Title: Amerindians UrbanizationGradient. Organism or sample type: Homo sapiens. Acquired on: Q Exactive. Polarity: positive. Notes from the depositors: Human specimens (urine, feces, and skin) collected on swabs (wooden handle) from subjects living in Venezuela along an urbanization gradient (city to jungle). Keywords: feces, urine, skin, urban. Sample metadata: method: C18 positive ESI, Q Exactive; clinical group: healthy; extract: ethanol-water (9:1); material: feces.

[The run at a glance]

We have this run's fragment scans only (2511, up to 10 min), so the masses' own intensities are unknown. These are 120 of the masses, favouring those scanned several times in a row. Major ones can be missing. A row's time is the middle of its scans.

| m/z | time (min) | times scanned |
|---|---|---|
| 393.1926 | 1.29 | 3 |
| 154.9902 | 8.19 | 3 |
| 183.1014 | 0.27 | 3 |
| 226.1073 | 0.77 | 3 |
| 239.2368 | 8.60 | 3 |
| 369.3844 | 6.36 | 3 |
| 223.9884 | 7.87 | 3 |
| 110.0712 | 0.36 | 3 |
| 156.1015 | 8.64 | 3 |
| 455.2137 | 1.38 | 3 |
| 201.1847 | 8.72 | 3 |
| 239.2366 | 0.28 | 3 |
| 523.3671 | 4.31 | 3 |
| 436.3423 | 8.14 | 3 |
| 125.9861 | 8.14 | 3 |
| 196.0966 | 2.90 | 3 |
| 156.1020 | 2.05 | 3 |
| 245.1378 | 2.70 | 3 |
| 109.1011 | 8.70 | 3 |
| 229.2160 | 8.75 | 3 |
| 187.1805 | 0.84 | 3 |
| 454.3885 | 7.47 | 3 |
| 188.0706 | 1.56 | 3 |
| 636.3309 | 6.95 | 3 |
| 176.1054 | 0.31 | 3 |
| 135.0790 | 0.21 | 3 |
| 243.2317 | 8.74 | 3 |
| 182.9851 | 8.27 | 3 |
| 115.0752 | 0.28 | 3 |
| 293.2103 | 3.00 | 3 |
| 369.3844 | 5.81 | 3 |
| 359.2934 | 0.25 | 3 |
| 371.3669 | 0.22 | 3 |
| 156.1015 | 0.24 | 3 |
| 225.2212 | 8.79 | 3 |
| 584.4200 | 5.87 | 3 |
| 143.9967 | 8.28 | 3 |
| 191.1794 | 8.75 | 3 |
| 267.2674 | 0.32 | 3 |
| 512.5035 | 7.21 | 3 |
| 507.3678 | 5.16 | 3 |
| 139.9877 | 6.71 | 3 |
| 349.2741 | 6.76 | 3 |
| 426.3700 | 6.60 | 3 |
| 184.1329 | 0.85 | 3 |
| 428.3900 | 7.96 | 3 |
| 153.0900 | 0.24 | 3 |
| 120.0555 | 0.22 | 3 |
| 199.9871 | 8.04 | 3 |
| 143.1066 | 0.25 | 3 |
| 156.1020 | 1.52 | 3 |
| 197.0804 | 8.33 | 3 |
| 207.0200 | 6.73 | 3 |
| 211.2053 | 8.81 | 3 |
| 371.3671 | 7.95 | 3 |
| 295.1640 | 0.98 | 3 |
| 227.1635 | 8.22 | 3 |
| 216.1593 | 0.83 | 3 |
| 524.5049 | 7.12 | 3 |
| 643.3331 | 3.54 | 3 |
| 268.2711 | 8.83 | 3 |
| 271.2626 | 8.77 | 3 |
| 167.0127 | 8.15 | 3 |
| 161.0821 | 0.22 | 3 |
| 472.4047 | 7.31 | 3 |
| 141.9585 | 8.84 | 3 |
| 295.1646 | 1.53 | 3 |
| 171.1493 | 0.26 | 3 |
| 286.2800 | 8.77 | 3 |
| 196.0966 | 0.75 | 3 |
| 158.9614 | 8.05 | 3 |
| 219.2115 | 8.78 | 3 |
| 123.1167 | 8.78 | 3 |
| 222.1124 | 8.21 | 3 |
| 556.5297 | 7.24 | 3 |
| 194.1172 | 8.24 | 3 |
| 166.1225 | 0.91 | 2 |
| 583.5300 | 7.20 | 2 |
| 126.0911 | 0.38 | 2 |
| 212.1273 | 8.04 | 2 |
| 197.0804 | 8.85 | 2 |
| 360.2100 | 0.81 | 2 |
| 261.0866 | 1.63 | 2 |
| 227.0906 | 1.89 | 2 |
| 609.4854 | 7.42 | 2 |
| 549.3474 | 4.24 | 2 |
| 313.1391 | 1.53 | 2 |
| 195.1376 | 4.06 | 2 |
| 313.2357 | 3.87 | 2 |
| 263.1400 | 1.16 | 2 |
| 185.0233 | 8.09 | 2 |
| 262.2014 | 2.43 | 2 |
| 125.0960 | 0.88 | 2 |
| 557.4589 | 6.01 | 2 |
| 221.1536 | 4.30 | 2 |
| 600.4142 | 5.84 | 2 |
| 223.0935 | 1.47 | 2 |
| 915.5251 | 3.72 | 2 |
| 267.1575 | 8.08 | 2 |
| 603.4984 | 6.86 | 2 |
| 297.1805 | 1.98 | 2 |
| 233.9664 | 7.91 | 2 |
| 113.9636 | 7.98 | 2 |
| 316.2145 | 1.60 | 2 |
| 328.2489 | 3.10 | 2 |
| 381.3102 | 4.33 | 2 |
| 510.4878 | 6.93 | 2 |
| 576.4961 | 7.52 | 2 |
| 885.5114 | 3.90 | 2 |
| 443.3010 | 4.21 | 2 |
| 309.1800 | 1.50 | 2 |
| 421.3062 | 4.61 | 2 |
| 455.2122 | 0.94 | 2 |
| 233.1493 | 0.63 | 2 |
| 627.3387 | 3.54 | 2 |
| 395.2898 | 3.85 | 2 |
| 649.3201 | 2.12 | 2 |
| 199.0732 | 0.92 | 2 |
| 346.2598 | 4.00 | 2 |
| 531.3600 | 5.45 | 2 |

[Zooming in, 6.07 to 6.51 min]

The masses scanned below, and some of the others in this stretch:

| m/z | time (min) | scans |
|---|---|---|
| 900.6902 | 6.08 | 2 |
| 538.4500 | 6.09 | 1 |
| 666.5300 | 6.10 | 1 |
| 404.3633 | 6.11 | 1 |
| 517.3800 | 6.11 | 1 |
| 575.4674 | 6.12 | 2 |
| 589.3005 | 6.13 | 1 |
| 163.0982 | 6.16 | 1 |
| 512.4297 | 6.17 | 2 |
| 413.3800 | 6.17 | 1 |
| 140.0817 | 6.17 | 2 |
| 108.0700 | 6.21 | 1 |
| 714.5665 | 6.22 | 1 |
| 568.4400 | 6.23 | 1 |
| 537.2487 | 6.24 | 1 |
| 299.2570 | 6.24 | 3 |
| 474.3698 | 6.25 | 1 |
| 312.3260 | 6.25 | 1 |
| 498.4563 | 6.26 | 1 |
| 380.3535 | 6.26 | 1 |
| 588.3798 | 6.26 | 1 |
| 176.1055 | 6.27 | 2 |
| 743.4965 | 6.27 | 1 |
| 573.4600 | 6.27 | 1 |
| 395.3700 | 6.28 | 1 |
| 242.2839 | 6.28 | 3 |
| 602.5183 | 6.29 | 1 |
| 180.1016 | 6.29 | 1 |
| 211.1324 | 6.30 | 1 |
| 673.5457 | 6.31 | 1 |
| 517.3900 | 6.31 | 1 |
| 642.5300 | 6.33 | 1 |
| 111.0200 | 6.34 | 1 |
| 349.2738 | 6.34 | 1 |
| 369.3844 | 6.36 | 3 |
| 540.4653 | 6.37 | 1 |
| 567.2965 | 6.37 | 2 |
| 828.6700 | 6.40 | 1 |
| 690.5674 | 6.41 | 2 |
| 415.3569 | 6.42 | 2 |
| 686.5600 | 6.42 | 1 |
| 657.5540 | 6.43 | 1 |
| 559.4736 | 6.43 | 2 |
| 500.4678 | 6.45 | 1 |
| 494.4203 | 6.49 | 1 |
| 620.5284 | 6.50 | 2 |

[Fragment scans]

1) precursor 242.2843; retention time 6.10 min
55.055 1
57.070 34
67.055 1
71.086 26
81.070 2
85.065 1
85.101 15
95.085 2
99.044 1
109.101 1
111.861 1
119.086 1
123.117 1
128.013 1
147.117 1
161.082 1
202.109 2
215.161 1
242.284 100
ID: Composition C16H36N+; not identified further. Class: Organonitrogen compounds.
Assigned peaks:
57.070: C4H9+
71.086: C5H11+
85.101: C6H13+
242.284: precursor

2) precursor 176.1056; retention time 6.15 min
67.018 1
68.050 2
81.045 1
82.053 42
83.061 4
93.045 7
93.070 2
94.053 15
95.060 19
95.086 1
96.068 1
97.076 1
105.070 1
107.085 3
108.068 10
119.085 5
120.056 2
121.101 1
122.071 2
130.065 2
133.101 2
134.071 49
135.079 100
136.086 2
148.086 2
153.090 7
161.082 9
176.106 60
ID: Low-mass fragments fit 119.085 C9H11+.

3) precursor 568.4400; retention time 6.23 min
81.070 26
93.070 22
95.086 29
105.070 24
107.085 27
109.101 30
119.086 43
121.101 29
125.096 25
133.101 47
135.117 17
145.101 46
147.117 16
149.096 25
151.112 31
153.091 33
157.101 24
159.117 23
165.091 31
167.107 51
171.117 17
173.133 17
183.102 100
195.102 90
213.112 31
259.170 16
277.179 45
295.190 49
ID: Tentative formulas, best first: C29H62NO9+, score 0.31. Low-mass fragments fit 173.133 C13H17+, 171.117 C13H15+, 159.117 C12H15+, 157.101 C12H13+, 147.117 C11H15+, 145.101 C11H13+, 133.101 C10H13+, 119.086 C9H11+, 109.101 C8H13+, 107.085 C8H11+, 105.070 C8H9+, 95.086 C7H11+, 93.070 C7H9+, 81.070 C6H9+.

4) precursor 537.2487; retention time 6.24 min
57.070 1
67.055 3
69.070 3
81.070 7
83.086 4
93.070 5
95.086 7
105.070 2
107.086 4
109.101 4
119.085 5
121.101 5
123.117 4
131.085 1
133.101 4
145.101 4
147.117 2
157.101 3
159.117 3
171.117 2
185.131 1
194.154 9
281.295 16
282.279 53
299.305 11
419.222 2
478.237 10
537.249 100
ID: Low-mass fragments fit 159.117 C12H15+, 157.101 C12H13+, 145.101 C11H13+, 133.101 C10H13+, 123.117 C9H15+, 119.085 C9H11+, 109.101 C8H13+, 107.086 C8H11+, 95.086 C7H11+, 93.070 C7H9+, 83.086 C6H11+, 81.070 C6H9+, 69.070 C5H9+, 67.055 C5H7+.

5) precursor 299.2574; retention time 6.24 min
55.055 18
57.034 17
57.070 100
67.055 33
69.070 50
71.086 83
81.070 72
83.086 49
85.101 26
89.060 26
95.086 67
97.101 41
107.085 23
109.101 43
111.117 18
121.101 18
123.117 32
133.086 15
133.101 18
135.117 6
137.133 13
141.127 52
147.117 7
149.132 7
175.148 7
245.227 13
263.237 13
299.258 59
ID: Composition C18H35O3+; not identified further. Class: Fatty Acyls.
Assigned peaks:
55.055: C4H7+
57.034: C3H5O+
57.070: C4H9+
67.055: C5H7+
69.070: C5H9+
71.086: C5H11+
81.070: C6H9+
83.086: C6H11+
85.101: C6H13+
95.086: C7H11+
97.101: C7H13+
107.085: C8H11+
109.101: C8H13+
111.117: C8H15+
123.117: C9H15+
133.101: C10H13+
137.133: C10H17+
141.127: C9H17O+
147.117: C11H15+
149.132: C11H17+
245.227: C18H29+
263.237: C18H31O+
299.258: precursor

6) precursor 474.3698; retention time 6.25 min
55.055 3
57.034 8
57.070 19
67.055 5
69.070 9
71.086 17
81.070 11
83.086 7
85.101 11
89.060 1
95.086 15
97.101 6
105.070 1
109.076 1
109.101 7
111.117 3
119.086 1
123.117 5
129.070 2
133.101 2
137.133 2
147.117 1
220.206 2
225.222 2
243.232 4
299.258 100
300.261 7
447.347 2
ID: Tentative formulas, best first: C26H53NO4P+, score 0.25. Low-mass fragments fit 109.101 C8H13+, 97.101 C7H13+, 95.086 C7H11+, 85.101 C6H13+, 83.086 C6H11+, 81.070 C6H9+, 71.086 C5H11+, 69.070 C5H9+, 57.070 C4H9+, 57.034 C3H5O+.

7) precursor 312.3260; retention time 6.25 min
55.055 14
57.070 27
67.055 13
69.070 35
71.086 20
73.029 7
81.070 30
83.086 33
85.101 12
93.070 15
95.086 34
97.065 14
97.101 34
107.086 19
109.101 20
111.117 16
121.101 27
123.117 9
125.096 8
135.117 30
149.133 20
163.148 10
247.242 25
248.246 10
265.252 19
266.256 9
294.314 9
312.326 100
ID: Composition C20H42NO+; not identified further.
Assigned peaks:
55.055: C4H7+
57.070: C4H9+
67.055: C5H7+
69.070: C5H9+
71.086: C5H11+
81.070: C6H9+
83.086: C6H11+
85.101: C6H13+
93.070: C7H9+
95.086: C7H11+
97.065: C6H9O+
97.101: C7H13+
107.086: C8H11+
109.101: C8H13+
111.117: C8H15+
123.117: C9H15+
125.096: C8H13O+
149.133: C11H17+
163.148: C12H19+
294.314: C20H40N+
312.326: precursor

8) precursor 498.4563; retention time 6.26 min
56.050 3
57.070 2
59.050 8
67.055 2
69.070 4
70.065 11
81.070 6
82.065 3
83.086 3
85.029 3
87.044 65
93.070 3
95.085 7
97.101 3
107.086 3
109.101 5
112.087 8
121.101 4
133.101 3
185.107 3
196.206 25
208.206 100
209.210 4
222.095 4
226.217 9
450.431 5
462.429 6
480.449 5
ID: Low-mass fragments fit 95.085 C7H11+, 87.044 C4H7O2+, 81.070 C6H9+, 70.065 C4H8N+, 59.050 C3H7O+.

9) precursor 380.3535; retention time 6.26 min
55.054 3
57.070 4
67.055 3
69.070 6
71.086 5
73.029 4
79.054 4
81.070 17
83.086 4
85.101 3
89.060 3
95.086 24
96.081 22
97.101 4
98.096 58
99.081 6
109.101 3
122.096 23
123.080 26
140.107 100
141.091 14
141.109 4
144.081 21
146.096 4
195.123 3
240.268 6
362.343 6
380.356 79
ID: Ion formula probably C24H46NO2+.
Assigned peaks:
57.070: C4H9+
69.070: C5H9+
71.086: C5H11+
81.070: C6H9+
83.086: C6H11+
95.086: C7H11+
96.081: C6H10N+
98.096: C6H12N+
99.081: C6H11O+
122.096: C8H12N+
123.080: C8H11O+
140.107: C8H14NO+
141.091: C8H13O2+
240.268: C16H34N+
362.343: C24H44NO+
380.356: precursor

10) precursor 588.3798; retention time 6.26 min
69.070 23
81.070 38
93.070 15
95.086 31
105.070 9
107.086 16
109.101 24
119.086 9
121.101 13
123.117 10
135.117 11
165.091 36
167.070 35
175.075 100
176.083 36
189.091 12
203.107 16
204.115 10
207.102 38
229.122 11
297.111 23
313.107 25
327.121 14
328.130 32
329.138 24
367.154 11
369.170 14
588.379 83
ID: Tentative formulas, best first: C34H55NO5P+, score 0.13. Low-mass fragments fit 123.117 C9H15+, 119.086 C9H11+, 109.101 C8H13+, 107.086 C8H11+, 105.070 C8H9+, 95.086 C7H11+, 93.070 C7H9+, 81.070 C6H9+, 69.070 C5H9+.

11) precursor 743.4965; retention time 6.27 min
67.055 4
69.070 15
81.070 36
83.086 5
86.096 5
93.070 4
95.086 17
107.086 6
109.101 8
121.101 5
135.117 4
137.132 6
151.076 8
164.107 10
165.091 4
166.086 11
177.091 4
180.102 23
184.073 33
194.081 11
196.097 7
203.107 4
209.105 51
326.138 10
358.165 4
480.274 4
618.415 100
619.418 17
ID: Low-mass fragments fit 137.132 C10H17+, 109.101 C8H13+, 107.086 C8H11+, 95.086 C7H11+, 81.070 C6H9+, 69.070 C5H9+.

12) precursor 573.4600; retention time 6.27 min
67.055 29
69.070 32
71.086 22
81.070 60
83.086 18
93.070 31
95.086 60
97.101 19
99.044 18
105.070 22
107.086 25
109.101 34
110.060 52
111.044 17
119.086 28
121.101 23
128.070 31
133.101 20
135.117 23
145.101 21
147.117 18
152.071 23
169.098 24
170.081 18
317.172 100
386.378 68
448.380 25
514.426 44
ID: Low-mass fragments fit 147.117 C11H15+, 145.101 C11H13+, 133.101 C10H13+, 119.086 C9H11+, 109.101 C8H13+, 107.086 C8H11+, 105.070 C8H9+, 97.101 C7H13+, 95.086 C7H11+, 93.070 C7H9+, 83.086 C6H11+, 81.070 C6H9+, 71.086 C5H11+, 69.070 C5H9+, 67.055 C5H7+.

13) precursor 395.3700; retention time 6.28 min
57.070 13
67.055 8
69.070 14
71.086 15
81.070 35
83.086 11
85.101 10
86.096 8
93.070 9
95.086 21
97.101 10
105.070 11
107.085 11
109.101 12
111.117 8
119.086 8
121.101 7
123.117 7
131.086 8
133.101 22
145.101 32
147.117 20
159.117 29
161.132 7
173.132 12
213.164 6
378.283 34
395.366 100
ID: Low-mass fragments fit 161.132 C12H17+, 159.117 C12H15+, 147.117 C11H15+, 145.101 C11H13+, 133.101 C10H13+, 131.086 C10H11+, 123.117 C9H15+, 119.086 C9H11+, 111.117 C8H15+, 109.101 C8H13+, 107.085 C8H11+, 105.070 C8H9+, 97.101 C7H13+, 95.086 C7H11+, 93.070 C7H9+, 86.096 C5H12N+, 85.101 C6H13+, 83.086 C6H11+, 81.070 C6H9+, 71.086 C5H11+, 69.070 C5H9+, 67.055 C5H7+, 57.070 C4H9+.

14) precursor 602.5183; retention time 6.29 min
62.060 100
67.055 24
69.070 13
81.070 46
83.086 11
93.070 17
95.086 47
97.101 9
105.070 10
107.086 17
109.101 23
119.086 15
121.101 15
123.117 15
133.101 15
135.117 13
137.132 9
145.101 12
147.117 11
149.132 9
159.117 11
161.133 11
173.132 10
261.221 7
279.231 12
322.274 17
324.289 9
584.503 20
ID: Ion formula probably C38H68NO4+.
Assigned peaks:
62.060: C2H8NO+
67.055: C5H7+
69.070: C5H9+
81.070: C6H9+
83.086: C6H11+
93.070: C7H9+
95.086: C7H11+
97.101: C7H13+
105.070: C8H9+
107.086: C8H11+
109.101: C8H13+
119.086: C9H11+
123.117: C9H15+
133.101: C10H13+
137.132: C10H17+
145.101: C11H13+
147.117: C11H15+
149.132: C11H17+
159.117: C12H15+
161.133: C12H17+
173.132: C13H17+
261.221: C18H29O+
279.231: C18H31O2+
322.274: C20H36NO2+
324.289: C20H38NO2+
584.503: C38H66NO3+

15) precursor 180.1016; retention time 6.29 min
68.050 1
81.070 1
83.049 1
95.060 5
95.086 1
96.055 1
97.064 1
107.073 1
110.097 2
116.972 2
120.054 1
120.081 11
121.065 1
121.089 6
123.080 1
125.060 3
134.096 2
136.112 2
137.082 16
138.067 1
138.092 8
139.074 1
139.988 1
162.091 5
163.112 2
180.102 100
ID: Likely formula C10H13NO2 ([M+H]+, ion C10H14NO2+).
Assigned peaks:
68.050: C4H6N+
83.049: C5H7O+
95.086: C7H11+
110.097: C7H12N+
120.081: C8H10N+
121.065: C8H9O+
125.060: C7H9O2+
134.096: C9H12N+
136.112: C9H14N+
138.092: C8H12NO+
162.091: C10H12NO+
180.102: precursor

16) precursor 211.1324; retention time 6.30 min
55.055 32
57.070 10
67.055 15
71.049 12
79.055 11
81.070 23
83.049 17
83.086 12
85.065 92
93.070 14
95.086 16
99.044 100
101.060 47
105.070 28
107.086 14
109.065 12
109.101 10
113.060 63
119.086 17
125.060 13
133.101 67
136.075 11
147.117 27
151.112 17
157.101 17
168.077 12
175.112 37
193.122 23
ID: Composition C12H19O3+; not identified further.
Assigned peaks:
55.055: C4H7+
57.070: C4H9+
67.055: C5H7+
71.049: C4H7O+
79.055: C6H7+
81.070: C6H9+
83.049: C5H7O+
83.086: C6H11+
85.065: C5H9O+
93.070: C7H9+
95.086: C7H11+
99.044: C5H7O2+
101.060: C5H9O2+
105.070: C8H9+
107.086: C8H11+
109.065: C7H9O+
109.101: C8H13+
113.060: C6H9O2+
119.086: C9H11+
125.060: C7H9O2+
133.101: C10H13+
147.117: C11H15+
151.112: C10H15O+
157.101: C12H13+
175.112: C12H15O+
193.122: C12H17O2+

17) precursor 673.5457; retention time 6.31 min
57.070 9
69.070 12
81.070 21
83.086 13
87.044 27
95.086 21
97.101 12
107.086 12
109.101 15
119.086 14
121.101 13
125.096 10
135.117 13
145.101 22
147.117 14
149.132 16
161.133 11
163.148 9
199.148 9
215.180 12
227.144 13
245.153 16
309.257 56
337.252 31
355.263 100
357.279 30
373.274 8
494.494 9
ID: Low-mass fragments fit 163.148 C12H19+, 161.133 C12H17+, 149.132 C11H17+, 147.117 C11H15+, 145.101 C11H13+, 119.086 C9H11+, 109.101 C8H13+, 107.086 C8H11+, 97.101 C7H13+, 95.086 C7H11+, 87.044 C4H7O2+, 83.086 C6H11+, 81.070 C6H9+, 69.070 C5H9+, 57.070 C4H9+.

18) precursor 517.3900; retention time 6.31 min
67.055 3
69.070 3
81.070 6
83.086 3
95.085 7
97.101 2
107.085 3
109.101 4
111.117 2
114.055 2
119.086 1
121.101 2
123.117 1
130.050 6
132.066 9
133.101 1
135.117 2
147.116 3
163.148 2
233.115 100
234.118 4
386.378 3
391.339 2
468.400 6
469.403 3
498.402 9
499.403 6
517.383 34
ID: Ion formula probably C30H54NaO5+.
Assigned peaks:
81.070: C6H9+
95.085: C7H11+
109.101: C8H13+
233.115: C12H18NaO3+
517.383: precursor

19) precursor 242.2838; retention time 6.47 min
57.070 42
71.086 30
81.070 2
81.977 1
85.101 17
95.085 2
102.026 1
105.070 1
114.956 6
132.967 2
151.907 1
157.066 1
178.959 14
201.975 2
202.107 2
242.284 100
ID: Composition C16H36N+; not identified further.
Assigned peaks:
57.070: C4H9+
71.086: C5H11+
85.101: C6H13+
242.284: precursor

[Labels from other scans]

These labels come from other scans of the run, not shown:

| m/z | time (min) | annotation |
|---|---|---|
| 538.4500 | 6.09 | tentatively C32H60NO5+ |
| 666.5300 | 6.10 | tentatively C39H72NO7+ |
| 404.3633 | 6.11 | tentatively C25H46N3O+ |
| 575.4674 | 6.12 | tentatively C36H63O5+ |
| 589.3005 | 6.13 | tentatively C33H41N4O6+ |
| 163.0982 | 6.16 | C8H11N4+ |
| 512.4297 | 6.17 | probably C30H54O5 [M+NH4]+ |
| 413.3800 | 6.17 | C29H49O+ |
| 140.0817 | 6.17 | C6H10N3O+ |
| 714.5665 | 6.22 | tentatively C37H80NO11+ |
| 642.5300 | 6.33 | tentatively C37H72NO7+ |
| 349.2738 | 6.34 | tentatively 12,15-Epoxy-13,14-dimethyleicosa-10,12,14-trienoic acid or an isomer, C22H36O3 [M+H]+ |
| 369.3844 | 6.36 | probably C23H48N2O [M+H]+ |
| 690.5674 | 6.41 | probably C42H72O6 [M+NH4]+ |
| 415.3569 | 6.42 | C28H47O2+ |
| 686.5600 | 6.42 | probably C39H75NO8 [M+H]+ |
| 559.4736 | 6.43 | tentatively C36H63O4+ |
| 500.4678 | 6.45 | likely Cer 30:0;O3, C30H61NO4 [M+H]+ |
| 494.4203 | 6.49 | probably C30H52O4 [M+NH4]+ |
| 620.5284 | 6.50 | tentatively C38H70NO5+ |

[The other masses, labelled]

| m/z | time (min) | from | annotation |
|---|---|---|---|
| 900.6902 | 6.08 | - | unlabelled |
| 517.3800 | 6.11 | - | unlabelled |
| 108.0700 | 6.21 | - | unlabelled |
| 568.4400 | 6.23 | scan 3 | unlabelled |
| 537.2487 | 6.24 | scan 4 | unlabelled |
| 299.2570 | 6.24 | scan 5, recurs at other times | C18H35O3+ (perhaps background, or a peak's tail) |
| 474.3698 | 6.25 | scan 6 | unlabelled |
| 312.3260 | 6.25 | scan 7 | C20H42NO+ |
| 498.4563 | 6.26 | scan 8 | unlabelled |
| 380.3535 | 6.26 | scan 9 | tentatively C24H46NO2+ |
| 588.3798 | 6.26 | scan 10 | unlabelled |
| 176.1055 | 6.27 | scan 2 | unlabelled |
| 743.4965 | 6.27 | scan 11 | unlabelled |
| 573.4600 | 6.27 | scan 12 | unlabelled |
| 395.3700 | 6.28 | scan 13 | unlabelled |
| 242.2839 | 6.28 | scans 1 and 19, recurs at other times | C16H36N+ (perhaps background, or a peak's tail) |
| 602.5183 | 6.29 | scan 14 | tentatively C38H68NO4+ |
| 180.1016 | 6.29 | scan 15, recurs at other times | probably C10H13NO2 [M+H]+ (perhaps background, or a peak's tail) |
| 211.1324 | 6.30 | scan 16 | C12H19O3+ |
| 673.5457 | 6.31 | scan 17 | unlabelled |
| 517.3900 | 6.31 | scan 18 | tentatively C30H54NaO5+ |
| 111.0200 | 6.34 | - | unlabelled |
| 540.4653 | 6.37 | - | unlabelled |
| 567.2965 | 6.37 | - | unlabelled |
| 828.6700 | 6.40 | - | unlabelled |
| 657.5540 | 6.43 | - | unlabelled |